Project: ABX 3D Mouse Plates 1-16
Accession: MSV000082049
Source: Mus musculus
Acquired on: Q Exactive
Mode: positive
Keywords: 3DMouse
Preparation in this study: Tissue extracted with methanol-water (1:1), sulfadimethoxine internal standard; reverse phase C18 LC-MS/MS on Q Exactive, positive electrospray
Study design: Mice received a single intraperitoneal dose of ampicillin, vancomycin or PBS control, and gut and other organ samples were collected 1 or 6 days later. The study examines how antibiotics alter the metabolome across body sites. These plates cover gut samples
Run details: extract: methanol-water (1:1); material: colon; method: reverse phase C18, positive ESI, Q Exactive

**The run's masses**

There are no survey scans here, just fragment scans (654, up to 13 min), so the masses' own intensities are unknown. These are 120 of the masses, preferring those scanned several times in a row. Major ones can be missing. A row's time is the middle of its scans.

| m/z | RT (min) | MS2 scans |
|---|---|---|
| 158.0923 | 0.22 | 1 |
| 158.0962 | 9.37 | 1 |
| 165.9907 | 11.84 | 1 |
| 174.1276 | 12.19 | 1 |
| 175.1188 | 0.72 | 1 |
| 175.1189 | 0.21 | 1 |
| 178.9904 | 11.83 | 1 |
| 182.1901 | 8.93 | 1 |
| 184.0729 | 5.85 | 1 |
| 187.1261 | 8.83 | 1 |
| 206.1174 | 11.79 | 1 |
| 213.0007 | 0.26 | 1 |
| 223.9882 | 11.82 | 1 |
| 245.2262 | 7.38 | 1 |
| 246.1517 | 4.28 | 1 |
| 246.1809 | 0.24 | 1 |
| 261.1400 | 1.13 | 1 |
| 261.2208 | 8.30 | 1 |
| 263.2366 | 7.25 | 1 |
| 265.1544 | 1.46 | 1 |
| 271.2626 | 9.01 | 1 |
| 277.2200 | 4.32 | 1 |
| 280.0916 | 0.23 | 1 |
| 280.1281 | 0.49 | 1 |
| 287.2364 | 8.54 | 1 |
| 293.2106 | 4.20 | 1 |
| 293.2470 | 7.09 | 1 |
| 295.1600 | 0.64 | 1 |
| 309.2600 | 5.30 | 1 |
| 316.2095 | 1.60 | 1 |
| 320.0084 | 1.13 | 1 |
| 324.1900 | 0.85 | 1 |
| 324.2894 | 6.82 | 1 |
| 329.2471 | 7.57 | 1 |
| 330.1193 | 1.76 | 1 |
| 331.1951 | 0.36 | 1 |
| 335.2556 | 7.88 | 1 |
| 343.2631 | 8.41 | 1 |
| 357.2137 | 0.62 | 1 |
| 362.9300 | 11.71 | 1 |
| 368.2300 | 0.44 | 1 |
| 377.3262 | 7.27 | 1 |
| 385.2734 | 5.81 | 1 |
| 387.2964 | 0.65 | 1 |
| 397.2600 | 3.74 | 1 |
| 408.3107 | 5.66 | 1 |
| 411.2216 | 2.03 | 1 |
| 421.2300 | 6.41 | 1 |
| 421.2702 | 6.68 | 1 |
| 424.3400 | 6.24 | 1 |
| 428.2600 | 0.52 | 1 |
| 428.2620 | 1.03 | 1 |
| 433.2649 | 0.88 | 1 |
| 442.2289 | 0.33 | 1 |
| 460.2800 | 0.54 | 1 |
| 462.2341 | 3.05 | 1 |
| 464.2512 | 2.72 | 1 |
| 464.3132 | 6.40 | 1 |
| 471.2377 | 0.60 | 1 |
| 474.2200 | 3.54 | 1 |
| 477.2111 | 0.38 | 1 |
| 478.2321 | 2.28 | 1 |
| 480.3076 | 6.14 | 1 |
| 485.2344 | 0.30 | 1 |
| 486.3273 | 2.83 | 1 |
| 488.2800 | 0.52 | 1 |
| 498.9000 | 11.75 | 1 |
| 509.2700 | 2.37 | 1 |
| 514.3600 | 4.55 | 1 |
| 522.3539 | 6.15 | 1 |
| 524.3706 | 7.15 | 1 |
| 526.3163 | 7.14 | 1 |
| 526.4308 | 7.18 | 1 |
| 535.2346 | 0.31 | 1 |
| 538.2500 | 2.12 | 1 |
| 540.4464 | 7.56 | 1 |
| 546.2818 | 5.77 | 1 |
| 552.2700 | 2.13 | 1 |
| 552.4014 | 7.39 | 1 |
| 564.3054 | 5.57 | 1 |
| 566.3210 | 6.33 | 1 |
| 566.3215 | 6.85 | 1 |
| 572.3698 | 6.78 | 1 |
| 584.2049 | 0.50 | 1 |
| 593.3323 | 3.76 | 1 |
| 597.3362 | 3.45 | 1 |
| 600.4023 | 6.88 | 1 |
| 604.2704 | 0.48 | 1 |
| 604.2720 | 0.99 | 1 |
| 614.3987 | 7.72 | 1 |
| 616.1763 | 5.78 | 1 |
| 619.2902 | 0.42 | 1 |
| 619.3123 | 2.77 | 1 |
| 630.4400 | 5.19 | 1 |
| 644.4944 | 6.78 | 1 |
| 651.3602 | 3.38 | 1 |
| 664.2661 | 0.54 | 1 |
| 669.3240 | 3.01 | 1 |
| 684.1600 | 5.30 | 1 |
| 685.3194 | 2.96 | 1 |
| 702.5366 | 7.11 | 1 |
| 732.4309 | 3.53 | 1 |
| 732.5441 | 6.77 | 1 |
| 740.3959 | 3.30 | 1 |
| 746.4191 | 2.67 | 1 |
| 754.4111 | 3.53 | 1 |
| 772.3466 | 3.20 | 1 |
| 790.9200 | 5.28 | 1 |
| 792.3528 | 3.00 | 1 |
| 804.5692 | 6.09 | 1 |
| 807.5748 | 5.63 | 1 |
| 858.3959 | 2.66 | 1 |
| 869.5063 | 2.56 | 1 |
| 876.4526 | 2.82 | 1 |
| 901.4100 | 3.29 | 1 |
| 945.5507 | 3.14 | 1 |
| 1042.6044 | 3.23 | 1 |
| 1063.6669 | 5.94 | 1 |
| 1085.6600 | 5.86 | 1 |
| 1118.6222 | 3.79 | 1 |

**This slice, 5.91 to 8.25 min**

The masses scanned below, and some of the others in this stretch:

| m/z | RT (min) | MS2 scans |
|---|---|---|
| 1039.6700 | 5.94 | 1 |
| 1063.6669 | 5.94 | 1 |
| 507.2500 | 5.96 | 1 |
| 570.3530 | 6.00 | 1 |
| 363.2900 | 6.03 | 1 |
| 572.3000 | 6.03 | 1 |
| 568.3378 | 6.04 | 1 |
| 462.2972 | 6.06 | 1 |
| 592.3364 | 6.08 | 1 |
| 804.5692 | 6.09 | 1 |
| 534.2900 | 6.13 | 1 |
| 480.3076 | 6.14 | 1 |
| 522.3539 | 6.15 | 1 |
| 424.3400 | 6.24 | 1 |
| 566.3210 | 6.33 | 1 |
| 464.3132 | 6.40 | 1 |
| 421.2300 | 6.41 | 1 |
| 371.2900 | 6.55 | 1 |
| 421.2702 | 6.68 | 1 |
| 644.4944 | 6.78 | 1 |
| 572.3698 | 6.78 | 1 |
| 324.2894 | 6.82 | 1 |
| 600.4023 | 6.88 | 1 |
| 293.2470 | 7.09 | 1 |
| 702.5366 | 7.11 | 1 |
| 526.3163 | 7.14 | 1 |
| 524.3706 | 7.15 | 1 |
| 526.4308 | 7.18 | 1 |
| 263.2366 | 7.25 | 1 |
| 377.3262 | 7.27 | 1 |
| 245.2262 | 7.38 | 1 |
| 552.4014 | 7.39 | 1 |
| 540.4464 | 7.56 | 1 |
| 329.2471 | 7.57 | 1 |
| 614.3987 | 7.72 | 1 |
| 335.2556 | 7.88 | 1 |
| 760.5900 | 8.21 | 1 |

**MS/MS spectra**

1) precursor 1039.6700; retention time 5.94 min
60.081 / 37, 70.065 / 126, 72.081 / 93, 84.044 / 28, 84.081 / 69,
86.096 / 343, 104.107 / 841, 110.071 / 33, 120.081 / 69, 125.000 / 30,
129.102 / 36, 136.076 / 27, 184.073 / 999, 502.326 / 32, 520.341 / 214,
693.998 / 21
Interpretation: Best ion formula, uncertain: C52H101N2O14P2+. Likely class: Glycerophospholipids.
Annotated peaks: 184.073 = C5H15NO4P+ | 120.081 = C8H10N+ | 104.107 = C5H14NO+ | 86.096 = C5H12N+ | 84.081 = C5H10N+ | 72.081 = C4H10N+ | 70.065 = C4H8N+

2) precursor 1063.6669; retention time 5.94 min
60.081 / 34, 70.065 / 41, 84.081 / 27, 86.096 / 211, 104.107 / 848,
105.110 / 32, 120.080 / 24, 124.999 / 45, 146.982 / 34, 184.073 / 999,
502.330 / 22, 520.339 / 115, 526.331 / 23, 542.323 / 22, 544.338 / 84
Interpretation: A weak lead: LPC 19:3, C27H50NO7P, [2M+H]+. This ion alone may not settle the call.
Annotated peaks: 184.073 = C5H15NO4P+ | 124.999 = C2H6O4P+ | 104.107 = C5H14NO+ | 86.096 = C5H12N+ | 70.065 = C4H8N+

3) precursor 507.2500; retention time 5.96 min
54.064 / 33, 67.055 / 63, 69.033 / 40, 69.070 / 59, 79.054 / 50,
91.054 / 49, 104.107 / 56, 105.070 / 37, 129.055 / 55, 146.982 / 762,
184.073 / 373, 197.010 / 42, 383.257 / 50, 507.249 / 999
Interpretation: Fragments with one fitting formula: 129.055 C6H9O3+, 104.107 C5H14NO+, 91.054 C7H7+, 79.054 C6H7+, 69.070 C5H9+, 69.033 C4H5O+, 67.055 C5H7+. No formula scored well. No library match.

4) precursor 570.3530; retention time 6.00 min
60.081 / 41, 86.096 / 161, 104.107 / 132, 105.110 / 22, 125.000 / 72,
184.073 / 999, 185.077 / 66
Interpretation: Fragments are those of a lysophosphatidylcholine. Mass fits LPC 22:5, C30H52NO7P, as [M+H]+. The chain is known only by its carbons and double bonds.
Annotated peaks: 184.073 = C5H15NO4P+ | 125.000 = C2H6O4P+ | 104.107 = C5H14NO+ | 86.096 = C5H12N+ | 60.081 = C3H10N+

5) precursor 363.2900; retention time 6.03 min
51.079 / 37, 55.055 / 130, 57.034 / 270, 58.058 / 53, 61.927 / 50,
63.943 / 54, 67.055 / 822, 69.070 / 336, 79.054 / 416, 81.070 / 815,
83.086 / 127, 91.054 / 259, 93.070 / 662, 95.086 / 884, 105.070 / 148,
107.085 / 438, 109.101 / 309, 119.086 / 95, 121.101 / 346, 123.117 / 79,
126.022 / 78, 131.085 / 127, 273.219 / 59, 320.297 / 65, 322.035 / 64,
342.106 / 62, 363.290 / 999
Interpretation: Ion C23H39O3+, likely [M+H-H2O]+ of C23H40O4; structure open.
Annotated peaks: 363.290 = C23H39O3+ (precursor) | 131.085 = C10H11+ | 123.117 = C9H15+ | 121.101 = C9H13+ | 119.086 = C9H11+ | 109.101 = C8H13+ | 107.085 = C8H11+ | 105.070 = C8H9+ | 95.086 = C7H11+ | 93.070 = C7H9+ | 91.054 = C7H7+ | 83.086 = C6H11+ | 81.070 = C6H9+ | 79.054 = C6H7+ | 69.070 = C5H9+ | 67.055 = C5H7+ | 57.034 = C3H5O+ | 55.055 = C4H7+

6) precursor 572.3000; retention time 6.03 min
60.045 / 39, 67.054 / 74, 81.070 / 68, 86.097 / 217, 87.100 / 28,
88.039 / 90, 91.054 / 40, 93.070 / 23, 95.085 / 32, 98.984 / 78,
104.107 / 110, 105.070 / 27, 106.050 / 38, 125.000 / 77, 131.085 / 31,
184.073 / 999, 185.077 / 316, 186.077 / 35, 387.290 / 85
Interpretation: A weak lead: LPS 22:5, C28H46NO9P, [M+H]+.
Annotated peaks: 387.290 = C25H39O3+ | 184.073 = C5H15NO4P+ | 125.000 = C2H6O4P+ | 104.107 = C5H14NO+ | 98.984 = H4O4P+ | 88.039 = C3H6NO2+ | 86.097 = C5H12N+ | 81.070 = C6H9+ | 67.054 = C5H7+

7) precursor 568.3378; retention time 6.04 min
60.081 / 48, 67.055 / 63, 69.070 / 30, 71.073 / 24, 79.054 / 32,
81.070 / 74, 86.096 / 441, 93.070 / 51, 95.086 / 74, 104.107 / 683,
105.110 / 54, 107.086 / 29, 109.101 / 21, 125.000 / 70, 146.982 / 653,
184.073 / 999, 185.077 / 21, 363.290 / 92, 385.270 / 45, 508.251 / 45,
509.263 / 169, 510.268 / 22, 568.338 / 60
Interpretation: Likely the lipid LPC 22:6 (C30H50NO7P, [M+H]+). This scan alone may not settle the call.
Annotated peaks: 568.338 = C30H51NO7P+ (precursor) | 385.270 = C18H42O6P+ | 363.290 = C23H39O3+ | 184.073 = C5H15NO4P+ | 125.000 = C2H6O4P+ | 104.107 = C5H14NO+ | 95.086 = C7H11+ | 93.070 = C7H9+ | 86.096 = C5H12N+ | 81.070 = C6H9+ | 67.055 = C5H7+ | 60.081 = C3H10N+

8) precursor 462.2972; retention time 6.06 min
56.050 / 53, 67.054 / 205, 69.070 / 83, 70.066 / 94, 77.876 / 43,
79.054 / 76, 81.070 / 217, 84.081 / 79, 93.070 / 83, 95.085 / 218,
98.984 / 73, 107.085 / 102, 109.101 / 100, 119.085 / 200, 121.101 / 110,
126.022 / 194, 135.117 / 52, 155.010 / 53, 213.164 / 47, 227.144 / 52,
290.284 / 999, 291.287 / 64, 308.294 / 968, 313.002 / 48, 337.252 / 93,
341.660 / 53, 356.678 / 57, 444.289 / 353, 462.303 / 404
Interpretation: Likely the lipid LPE O-18:3 (C23H44NO6P, [M+H]+).
Annotated peaks: 462.303 = C23H45NO6P+ (precursor) | 444.289 = C23H43NO5P+ | 308.294 = C20H38NO+ | 290.284 = C20H36N+ | 227.144 = C16H19O+ | 213.164 = C16H21+ | 155.010 = C3H8O5P+ | 135.117 = C10H15+ | 121.101 = C9H13+ | 119.085 = C9H11+ | 109.101 = C8H13+ | 107.085 = C8H11+ | 98.984 = H4O4P+ | 95.085 = C7H11+ | 93.070 = C7H9+ | 84.081 = C5H10N+ | 81.070 = C6H9+ | 79.054 = C6H7+ | 70.066 = C4H8N+ | 69.070 = C5H9+ | 67.054 = C5H7+ | 56.050 = C3H6N+

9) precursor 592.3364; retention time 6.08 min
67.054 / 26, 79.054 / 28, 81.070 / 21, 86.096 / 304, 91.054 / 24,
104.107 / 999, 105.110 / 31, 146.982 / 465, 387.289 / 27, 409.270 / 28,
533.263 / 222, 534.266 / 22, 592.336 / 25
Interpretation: Elutes with scan 4, and the two masses fit one molecule, C30H52NO7P, as [M+H]+ there and [M+Na]+ here. Likely the lipid LPC 22:5 (C30H52NO7P, [M+Na]+).
Annotated peaks: 592.336 = C30H52NNaO7P+ (precursor) | 533.263 = C27H43NaO7P+ | 146.982 = C2H5NaO4P+ | 104.107 = C5H14NO+ | 86.096 = C5H12N+

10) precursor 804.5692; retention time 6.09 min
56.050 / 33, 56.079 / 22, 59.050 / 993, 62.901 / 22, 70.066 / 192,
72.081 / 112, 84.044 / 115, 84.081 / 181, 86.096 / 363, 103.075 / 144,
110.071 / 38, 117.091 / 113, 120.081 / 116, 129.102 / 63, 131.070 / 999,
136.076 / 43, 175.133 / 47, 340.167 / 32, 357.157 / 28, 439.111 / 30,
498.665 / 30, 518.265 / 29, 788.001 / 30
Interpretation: Best ion formula, uncertain: C39H82NO15+.
Annotated peaks: 175.133 = C9H19O3+ | 131.070 = C6H11O3+ | 117.091 = C6H13O2+ | 103.075 = C5H11O2+ | 59.050 = C3H7O+

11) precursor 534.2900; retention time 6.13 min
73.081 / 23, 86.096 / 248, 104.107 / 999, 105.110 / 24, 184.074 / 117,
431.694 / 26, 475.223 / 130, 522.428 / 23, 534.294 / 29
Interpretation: Fragments with one fitting formula: 104.107 C5H14NO+, 86.096 C5H12N+. Ranked ion formulas (unconfirmed): C25H44NO11+ 0.52. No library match.

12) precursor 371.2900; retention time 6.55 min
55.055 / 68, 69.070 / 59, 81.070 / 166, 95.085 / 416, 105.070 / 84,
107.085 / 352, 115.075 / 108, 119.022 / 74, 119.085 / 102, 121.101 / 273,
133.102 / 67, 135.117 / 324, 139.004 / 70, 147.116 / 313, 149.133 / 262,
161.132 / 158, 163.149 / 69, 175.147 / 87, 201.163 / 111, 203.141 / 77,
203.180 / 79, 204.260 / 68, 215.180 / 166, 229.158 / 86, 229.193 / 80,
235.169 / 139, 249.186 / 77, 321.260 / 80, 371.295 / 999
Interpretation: Ranked ion formulas (unconfirmed): C20H39N2O4+ 0.54. Top candidate: [M+H]+ of C20H38N2O4. If C20H39N2O4+: peaks explained: 203.180 C15H23+, 201.163 C15H21+, 163.149 C12H19+, 161.132 C12H17+, 149.133 C11H17+, 147.116 C11H15+, 135.117 C10H15+, 133.102 C10H13+, 121.101 C9H13+, 119.085 C9H11+, 115.075 C6H11O2+, 107.085 C8H11+, 105.070 C8H9+, 95.085 C7H11+, 81.070 C6H9+, 69.070 C5H9+, 55.055 C4H7+. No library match. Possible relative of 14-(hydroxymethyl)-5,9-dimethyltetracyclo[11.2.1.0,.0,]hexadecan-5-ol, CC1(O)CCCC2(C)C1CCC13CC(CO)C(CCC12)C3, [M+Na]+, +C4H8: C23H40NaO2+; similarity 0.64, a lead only.

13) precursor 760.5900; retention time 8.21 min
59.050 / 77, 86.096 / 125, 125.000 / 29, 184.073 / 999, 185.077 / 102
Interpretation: Fragments with one fitting formula: 86.096 C5H12N+, 59.050 C3H7O+. No formula scored well. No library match.

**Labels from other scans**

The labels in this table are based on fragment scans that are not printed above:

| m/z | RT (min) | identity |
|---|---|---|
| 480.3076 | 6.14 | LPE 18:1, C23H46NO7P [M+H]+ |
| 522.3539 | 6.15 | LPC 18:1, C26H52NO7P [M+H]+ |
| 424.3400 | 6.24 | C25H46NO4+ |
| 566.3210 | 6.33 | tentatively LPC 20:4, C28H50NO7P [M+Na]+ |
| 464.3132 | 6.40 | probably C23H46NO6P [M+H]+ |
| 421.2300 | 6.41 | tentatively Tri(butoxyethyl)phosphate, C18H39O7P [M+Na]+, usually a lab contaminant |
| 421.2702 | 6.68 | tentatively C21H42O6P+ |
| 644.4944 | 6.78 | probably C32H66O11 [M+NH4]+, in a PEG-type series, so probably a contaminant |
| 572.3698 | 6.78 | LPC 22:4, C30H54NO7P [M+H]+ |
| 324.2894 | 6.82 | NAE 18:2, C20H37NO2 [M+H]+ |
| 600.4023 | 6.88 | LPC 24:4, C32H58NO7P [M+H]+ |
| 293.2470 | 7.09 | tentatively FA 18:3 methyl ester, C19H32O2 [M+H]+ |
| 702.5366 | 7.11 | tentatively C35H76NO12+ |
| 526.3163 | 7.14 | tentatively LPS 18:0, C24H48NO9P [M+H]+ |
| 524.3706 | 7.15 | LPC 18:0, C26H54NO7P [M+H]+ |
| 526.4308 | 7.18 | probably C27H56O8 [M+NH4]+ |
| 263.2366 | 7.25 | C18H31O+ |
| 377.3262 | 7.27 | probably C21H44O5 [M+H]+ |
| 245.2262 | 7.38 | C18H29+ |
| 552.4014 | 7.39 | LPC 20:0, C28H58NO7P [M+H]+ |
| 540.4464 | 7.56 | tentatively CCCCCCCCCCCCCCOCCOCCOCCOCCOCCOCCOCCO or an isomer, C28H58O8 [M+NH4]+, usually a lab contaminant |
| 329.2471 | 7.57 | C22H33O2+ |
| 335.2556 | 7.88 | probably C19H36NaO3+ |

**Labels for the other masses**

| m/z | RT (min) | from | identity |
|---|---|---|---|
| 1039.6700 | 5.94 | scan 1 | tentatively C52H101N2O14P2+ |
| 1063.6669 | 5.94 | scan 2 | tentatively LPC 19:3, C27H50NO7P [2M+H]+ |
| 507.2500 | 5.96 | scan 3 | unknown |
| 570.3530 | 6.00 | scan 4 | LPC 22:5, C30H52NO7P [M+H]+ |
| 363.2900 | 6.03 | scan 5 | probably C23H40O4 [M+H-H2O]+ |
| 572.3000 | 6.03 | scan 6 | tentatively LPS 22:5, C28H46NO9P [M+H]+ |
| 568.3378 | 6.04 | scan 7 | likely LPC 22:6, C30H50NO7P [M+H]+ |
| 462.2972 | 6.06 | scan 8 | likely LPE O-18:3, C23H44NO6P [M+H]+ |
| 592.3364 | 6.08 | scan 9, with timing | probably [M+Na]+ of the molecule that gives 570.3530 (LPC 22:5) |
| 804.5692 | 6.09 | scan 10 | tentatively C39H82NO15+ |
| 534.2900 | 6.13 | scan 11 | unknown |
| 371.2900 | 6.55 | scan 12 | unknown |
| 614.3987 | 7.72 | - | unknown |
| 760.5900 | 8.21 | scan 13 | unknown |

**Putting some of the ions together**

- At 6.00 min, 2 masses probably come from one molecule, LPC 22:5 (C30H52NO7P): 570.3530 [M+H]+ and 592.3364 [M+Na]+.